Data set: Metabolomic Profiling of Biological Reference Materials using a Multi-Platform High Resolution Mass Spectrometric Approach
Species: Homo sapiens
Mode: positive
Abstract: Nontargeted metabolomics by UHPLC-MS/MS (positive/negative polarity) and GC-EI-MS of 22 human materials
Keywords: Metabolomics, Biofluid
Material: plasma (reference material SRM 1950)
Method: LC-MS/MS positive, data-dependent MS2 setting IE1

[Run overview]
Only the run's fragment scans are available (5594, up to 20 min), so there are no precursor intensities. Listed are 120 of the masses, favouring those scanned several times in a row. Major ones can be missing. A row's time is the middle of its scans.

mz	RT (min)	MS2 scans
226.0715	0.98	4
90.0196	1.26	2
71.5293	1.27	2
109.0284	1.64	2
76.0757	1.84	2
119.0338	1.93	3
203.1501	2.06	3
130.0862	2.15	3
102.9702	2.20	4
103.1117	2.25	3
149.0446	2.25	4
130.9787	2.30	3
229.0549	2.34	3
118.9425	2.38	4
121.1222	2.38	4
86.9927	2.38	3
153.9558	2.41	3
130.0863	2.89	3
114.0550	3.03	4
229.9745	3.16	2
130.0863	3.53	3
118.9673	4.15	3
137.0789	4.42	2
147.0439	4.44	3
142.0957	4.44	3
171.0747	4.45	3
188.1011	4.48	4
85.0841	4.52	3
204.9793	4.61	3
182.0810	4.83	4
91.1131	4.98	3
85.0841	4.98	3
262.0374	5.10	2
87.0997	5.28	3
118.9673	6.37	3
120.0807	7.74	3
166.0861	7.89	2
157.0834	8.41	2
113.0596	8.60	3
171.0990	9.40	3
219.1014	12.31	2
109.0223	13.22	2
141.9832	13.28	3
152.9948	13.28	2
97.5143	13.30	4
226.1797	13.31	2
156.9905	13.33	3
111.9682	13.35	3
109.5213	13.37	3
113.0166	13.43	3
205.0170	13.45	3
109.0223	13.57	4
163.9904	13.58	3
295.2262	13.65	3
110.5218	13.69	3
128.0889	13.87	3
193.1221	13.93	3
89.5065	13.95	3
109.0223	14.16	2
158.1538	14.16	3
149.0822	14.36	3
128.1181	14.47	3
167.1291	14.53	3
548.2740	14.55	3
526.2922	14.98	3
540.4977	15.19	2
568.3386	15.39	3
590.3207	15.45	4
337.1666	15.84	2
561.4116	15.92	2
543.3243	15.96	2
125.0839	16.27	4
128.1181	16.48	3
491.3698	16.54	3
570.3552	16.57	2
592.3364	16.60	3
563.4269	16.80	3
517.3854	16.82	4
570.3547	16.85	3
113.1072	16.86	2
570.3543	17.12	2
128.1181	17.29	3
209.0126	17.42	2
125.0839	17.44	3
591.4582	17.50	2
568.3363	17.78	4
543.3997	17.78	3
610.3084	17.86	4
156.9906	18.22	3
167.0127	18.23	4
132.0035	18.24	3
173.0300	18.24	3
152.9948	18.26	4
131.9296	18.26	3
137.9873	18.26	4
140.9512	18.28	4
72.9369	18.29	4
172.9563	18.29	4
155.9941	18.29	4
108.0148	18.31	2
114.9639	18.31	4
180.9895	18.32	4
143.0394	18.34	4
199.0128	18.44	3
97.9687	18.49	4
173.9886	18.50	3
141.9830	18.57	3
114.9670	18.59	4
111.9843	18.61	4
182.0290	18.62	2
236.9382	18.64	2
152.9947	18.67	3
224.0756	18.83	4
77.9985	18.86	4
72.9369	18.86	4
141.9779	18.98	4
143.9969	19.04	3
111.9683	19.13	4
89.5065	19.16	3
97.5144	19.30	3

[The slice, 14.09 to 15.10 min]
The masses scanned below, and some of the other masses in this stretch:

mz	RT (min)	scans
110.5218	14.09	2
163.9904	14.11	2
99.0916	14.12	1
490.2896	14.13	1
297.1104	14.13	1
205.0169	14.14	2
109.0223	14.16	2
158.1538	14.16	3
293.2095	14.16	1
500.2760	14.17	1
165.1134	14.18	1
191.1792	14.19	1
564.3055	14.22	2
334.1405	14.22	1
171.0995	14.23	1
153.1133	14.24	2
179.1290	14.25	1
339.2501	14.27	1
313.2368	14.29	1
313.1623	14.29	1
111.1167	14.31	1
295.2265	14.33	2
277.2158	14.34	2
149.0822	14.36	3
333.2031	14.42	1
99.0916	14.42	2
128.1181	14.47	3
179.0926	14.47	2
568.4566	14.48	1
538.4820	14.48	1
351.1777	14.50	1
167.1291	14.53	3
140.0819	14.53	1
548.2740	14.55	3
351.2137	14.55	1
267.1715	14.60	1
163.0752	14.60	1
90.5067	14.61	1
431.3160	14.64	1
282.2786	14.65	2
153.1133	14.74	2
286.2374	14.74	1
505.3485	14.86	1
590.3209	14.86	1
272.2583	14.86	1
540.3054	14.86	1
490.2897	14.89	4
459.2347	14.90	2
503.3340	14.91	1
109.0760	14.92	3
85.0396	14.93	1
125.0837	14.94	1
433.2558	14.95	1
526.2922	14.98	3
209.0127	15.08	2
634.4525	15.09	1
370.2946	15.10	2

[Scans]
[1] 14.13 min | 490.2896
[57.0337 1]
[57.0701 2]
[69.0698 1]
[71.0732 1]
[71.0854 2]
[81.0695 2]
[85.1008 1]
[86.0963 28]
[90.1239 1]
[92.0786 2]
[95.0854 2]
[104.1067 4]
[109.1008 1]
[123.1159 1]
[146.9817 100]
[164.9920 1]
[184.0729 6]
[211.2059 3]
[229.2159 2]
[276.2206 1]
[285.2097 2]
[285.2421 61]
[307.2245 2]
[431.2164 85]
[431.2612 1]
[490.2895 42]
Tentatively the lipid LPC 14:0 (C22H46NO7P, [M+Na]+).
Peaks: 490.2895 C22H46NNaO7P+ precursor; 431.2164 C19H37NaO7P+ (loss of C3H9N); 285.2421 C17H33O3+; 146.9817 C2H5NaO4P+; 104.1067 C5H14NO+; 86.0963 C5H12N+

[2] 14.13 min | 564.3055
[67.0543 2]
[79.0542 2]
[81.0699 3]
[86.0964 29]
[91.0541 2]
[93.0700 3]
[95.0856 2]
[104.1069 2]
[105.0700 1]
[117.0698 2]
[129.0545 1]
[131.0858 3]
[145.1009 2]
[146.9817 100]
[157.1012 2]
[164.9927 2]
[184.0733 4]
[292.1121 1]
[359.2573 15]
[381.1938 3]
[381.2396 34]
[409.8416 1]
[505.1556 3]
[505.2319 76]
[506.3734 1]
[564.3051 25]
Probably LPC 20:5, C28H48NO7P, as [M+Na]+.
Peaks: 564.3051 C28H48NNaO7P+ precursor; 505.2319 C25H39NaO7P+ (loss of C3H9N); 359.2573 C23H35O3+; 146.9817 C2H5NaO4P+; 86.0964 C5H12N+

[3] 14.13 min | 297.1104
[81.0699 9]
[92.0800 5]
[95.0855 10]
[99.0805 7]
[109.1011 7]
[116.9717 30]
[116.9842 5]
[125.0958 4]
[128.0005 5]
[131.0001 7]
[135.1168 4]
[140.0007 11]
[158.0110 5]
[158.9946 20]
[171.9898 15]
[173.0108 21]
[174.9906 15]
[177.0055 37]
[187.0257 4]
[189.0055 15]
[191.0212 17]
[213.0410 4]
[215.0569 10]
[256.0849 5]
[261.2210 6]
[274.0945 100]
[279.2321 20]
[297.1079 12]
By mass alone: 109.1011 C8H13+, 99.0805 C6H11O+, 95.0855 C7H11+, 81.0699 C6H9+. No formula scored well. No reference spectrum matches.

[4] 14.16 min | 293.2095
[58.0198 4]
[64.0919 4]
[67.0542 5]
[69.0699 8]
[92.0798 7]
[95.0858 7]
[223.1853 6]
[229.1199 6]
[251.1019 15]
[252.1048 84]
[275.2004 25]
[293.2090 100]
By mass alone: 95.0858 C7H11+, 69.0699 C5H9+, 67.0542 C5H7+. No formula scored well. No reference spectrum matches.

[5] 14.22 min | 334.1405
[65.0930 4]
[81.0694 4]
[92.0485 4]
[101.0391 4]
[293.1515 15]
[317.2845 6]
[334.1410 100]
The ion is C19H21NNaO3+. Another ion of the same compound would help confirm this.

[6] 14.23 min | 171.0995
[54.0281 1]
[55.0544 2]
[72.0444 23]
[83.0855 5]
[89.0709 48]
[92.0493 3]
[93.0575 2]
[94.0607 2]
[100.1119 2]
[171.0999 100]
Tentative composition C12H12N+. The selected precursor is its M+1 isotope peak.

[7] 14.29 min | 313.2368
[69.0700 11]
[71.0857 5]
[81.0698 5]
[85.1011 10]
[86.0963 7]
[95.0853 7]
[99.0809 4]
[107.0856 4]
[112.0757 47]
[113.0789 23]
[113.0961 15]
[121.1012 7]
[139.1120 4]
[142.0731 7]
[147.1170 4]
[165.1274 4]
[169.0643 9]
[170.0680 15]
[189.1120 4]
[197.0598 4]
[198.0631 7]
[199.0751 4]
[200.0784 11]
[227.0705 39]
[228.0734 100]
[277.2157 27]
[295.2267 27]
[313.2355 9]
The ion is C18H33O4+. Another ion of the same compound would help confirm this. Some main peaks are unassigned, so the spectrum may be mixed.

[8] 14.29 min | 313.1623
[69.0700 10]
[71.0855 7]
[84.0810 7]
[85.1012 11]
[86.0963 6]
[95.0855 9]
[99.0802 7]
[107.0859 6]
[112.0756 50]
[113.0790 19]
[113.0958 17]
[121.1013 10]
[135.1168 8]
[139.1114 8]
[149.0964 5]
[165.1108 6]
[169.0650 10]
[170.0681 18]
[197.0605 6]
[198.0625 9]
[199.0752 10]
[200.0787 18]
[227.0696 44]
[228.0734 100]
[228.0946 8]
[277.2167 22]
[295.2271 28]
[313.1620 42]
The ion is C19H22NO3+. The selected precursor is its M+1 isotope peak.

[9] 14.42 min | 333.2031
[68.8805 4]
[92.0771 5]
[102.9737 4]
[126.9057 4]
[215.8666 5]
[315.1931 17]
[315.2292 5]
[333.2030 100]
Losses from the precursor: H2O to 315.1931. Ranked ion formulas (unconfirmed): C18H30NaO4+, score 0.12. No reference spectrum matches.

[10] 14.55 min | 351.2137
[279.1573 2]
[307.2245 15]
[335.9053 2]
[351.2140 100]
Tentative composition C18H32NaO5+.
Peaks: 351.2140 C18H32NaO5+ precursor; 307.2245 C17H32NaO3+ (loss of CO2); 279.1573 C14H24NaO4+ (loss of C4H8O)

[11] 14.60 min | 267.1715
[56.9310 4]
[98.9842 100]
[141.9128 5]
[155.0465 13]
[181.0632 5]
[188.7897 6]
Tentatively Tributyl phosphate, CCCCOP(=O)(OCCCC)OCCCC (C12H27O4P, [M+H]+). Class: Organic phosphoric acids and derivatives.
Possible structures for C12H27O4P [M+H]+ (probability): Tributyl phosphate, CCCCOP(=O)(OCCCC)OCCCC, p=62%; Triisobutyl phosphate, CC(C)COP(=O)(OCC(C)C)OCC(C)C, p=4%; none of these, p=34%
Peaks: 181.0632 C6H14O4P+ (loss of C6H14); 155.0465 C4H12O4P+; 98.9842 H4O4P+

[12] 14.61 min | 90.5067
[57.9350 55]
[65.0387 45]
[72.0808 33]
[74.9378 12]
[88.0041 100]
No formula scored well. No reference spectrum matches.

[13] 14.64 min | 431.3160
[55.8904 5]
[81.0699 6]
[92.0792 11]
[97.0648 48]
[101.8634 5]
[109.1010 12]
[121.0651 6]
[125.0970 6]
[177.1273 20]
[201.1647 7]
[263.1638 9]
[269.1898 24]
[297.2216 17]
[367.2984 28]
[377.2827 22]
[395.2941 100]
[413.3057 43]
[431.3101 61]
C27H42O4, [M+H]+: CC(CCCC(C)C1CCC2C3C(O)CC4=CC(=O)CCC4(C)C3CCC12C)C(=O)O or an isomer (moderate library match). Class: Lipids and lipid-like molecules / Steroids and steroid derivatives.
Peaks: 413.3057 C27H41O3+ (loss of H2O); 395.2941 C27H39O2+ (loss of 2 H2O); 377.2827 C27H37O+ (loss of 3 H2O); 367.2984 C26H39O+ (loss of CH2O2 + H2O); 297.2216 C21H29O+; 269.1898 C19H25O+; 177.1273 C12H17O+; 109.1010 C8H13+; 97.0648 C6H9O+; 81.0699 C6H9+

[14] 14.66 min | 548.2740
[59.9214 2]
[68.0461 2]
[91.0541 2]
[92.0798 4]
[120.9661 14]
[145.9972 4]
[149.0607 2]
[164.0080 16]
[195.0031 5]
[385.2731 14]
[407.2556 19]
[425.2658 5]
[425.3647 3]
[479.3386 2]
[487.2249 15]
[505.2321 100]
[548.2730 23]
Tentatively the lipid LPE 22:6 (C27H44NO7P, [M+Na]+).
Peaks: 548.2730 C27H44NNaO7P+ precursor; 505.2321 C25H39NaO7P+ (loss of C2H5N); 385.2731 C25H37O3+; 195.0031 C3H9NaO6P+; 164.0080 C2H8NNaO4P+

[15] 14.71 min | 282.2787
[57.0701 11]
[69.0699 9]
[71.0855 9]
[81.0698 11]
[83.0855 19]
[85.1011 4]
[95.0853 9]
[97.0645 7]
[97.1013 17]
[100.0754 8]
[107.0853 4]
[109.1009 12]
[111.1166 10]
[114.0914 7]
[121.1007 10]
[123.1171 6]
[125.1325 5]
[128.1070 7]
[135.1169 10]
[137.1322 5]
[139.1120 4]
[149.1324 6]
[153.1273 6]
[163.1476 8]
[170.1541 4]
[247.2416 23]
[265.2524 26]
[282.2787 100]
Lipid FA 18:1 amide (C18H35NO, [M+H]+), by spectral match. The chain is known only by its carbons and double bonds. (fatty acid amide).
Peaks: 282.2787 C18H36NO+ precursor; 265.2524 C18H33O+ (loss of NH3); 247.2416 C18H31+ (loss of H2O + NH3); 153.1273 C10H17O+; 149.1324 C11H17+; 139.1120 C9H15O+; 135.1169 C10H15+; 128.1070 C7H14NO+; 125.1325 C9H17+; 123.1171 C9H15+; 121.1007 C9H13+; 114.0914 C6H12NO+; 111.1166 C8H15+; 109.1009 C8H13+; 107.0853 C8H11+; 100.0754 C5H10NO+; 97.1013 C7H13+; 97.0645 C6H9O+; 95.0853 C7H11+; 85.1011 C6H13+; 83.0855 C6H11+; 81.0698 C6H9+; 71.0855 C5H11+; 69.0699 C5H9+; 57.0701 C4H9+

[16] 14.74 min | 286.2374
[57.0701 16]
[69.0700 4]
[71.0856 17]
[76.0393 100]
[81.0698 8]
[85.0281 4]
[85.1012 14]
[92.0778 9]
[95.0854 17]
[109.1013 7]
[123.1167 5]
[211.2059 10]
Gly-C14:0, C16H31NO3, [M+H]+, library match (level 2). SMILES CCCCCCCCCCCCCC(=O)NCC(=O)O Chain, branch and double-bond positions are not determined. Class: Carboxylic acids and derivatives.
Peaks: 123.1167 C9H15+; 109.1013 C8H13+; 95.0854 C7H11+; 85.1012 C6H13+; 81.0698 C6H9+; 76.0393 C2H6NO2+; 71.0856 C5H11+; 69.0700 C5H9+; 57.0701 C4H9+

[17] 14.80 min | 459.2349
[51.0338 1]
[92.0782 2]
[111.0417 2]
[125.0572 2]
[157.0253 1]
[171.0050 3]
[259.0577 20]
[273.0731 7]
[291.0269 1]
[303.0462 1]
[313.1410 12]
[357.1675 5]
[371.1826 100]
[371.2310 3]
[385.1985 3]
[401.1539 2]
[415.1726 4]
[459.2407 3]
Tentative composition C24H36NaO7+.
Peaks: 415.1726 C21H28NaO7+ (loss of C3H8); 371.1826 C20H28NaO5+ (loss of C4H8O2); 357.1675 C19H26NaO5+; 313.1410 C17H22NaO4+; 273.0731 C13H14NaO5+; 259.0577 C12H12NaO5+

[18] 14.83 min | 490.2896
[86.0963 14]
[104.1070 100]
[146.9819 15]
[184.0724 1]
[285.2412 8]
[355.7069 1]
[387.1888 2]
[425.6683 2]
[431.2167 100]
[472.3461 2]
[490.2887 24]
Lipid LPC 14:0 (C22H46NO7P, [M+Na]+), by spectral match. Belongs to lysophosphatidylcholine.
Peaks: 490.2887 C22H46NNaO7P+ precursor; 431.2167 C19H37NaO7P+ (loss of C3H9N); 146.9819 C2H5NaO4P+; 104.1070 C5H14NO+; 86.0963 C5H12N+

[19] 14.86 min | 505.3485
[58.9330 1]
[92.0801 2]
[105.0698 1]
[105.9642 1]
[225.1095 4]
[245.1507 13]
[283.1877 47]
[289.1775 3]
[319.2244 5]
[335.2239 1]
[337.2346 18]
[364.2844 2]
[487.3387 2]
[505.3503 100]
No formula scored well. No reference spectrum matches.

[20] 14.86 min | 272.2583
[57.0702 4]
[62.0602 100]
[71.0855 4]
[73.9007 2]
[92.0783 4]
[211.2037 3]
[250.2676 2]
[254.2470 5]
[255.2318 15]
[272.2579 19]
NAE 14:0, C16H33NO2, [M+H]+; N-acylethanolamine by its class-specific fragments.
Peaks: 272.2579 C16H34NO2+ precursor; 255.2318 C16H31O2+ (loss of NH3); 254.2470 C16H32NO+ (loss of H2O); 62.0602 C2H8NO+

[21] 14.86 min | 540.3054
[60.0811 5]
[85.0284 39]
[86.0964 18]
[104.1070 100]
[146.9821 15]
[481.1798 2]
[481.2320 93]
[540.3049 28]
Likely formula C26H48NO7P ([M+Na]+, ion C26H48NNaO7P+). Class: Glycerophospholipids.
Peaks: 540.3049 C26H48NNaO7P+ precursor; 481.2320 C23H39NaO7P+ (loss of C3H9N); 146.9821 C2H5NaO4P+; 104.1070 C5H14NO+; 86.0964 C5H12N+; 85.0284 C4H5O2+; 60.0811 C3H10N+

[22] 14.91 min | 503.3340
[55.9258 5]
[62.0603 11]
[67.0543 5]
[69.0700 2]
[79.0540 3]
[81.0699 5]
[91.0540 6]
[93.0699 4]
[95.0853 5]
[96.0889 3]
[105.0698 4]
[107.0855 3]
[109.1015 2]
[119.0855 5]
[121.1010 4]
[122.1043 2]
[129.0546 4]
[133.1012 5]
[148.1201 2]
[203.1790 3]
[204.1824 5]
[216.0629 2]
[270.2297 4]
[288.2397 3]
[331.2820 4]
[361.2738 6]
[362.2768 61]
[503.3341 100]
By mass alone: 133.1012 C10H13+, 129.0546 C6H9O3+, 121.1010 C9H13+, 119.0855 C9H11+, 107.0855 C8H11+, 105.0698 C8H9+, 95.0853 C7H11+, 93.0699 C7H9+, 91.0540 C7H7+, 81.0699 C6H9+, 79.0540 C6H7+, 67.0543 C5H7+, 62.0603 C2H8NO+. No formula scored well. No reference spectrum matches.

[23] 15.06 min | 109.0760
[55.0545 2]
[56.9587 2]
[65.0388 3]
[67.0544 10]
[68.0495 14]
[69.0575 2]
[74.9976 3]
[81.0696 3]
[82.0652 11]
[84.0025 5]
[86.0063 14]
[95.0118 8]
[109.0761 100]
The ion is C6H9N2+. Class: Diazines.
Peaks: 109.0761 C6H9N2+ precursor; 82.0652 C5H8N+ (loss of HCN); 68.0495 C4H6N+ (loss of C2H3N); 67.0544 C5H7+ (loss of CH2N2); 65.0388 C5H5+ (loss of CH4N2); 55.0545 C4H7+ (loss of C2H2N2)

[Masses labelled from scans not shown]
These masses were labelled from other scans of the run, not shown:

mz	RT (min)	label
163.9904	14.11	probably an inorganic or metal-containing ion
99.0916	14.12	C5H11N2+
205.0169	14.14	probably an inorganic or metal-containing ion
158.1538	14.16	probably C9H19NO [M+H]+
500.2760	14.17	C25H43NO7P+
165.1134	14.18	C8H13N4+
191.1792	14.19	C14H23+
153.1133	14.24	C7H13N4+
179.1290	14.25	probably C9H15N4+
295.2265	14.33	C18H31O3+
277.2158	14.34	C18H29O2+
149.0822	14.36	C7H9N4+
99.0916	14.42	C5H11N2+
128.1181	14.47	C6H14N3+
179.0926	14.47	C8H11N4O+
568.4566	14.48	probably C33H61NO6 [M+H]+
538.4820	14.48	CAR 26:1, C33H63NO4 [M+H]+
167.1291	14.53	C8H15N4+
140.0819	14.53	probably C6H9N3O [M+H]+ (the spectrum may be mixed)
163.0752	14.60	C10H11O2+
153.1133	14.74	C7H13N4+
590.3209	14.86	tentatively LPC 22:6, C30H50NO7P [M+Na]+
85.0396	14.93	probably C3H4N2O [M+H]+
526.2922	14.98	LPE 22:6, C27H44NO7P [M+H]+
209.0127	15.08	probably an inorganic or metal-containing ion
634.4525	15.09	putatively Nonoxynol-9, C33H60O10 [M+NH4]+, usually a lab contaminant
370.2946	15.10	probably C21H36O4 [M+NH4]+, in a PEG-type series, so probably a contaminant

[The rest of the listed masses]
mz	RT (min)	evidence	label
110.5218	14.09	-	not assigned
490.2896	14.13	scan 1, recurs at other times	tentatively LPC 14:0, C22H46NO7P [M+Na]+ (perhaps background, or a peak's tail)
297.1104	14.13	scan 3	not assigned
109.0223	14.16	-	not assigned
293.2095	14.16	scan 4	not assigned
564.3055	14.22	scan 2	likely LPC 20:5, C28H48NO7P [M+Na]+
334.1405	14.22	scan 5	probably C19H21NNaO3+
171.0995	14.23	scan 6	perhaps an isotope peak of C12H12N+
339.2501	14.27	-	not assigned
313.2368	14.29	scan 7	probably C18H33O4+ (the spectrum may be mixed)
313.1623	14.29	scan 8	perhaps an isotope peak of C19H22NO3+
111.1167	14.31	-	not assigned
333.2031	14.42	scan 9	not assigned
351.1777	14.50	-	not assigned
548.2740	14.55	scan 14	tentatively LPE 22:6, C27H44NO7P [M+Na]+
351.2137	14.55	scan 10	tentatively C18H32NaO5+
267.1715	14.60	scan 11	tentatively Tributyl phosphate, C12H27O4P [M+H]+, usually a lab contaminant
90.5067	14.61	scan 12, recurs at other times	not assigned (perhaps background, or a peak's tail)
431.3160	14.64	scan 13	tentatively CC(CCCC(C)C1CCC2C3C(O)CC4=CC(=O)CCC4(C)C3CCC12C)C(=O)O or an isomer, C27H42O4 [M+H]+
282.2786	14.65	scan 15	putatively FA 18:1 amide, C18H35NO [M+H]+, usually a lab contaminant
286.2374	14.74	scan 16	putatively Gly-C14:0 or an isomer, C16H31NO3 [M+H]+
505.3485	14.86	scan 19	not assigned
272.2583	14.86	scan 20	NAE 14:0, C16H33NO2 [M+H]+
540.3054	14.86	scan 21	probably C26H48NO7P [M+Na]+
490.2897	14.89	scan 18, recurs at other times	putatively LPC 14:0, C22H46NO7P [M+Na]+ (perhaps background, or a peak's tail)
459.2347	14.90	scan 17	tentatively C24H36NaO7+
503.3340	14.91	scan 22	not assigned
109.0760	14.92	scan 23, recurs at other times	C6H9N2+ (perhaps background, or a peak's tail)
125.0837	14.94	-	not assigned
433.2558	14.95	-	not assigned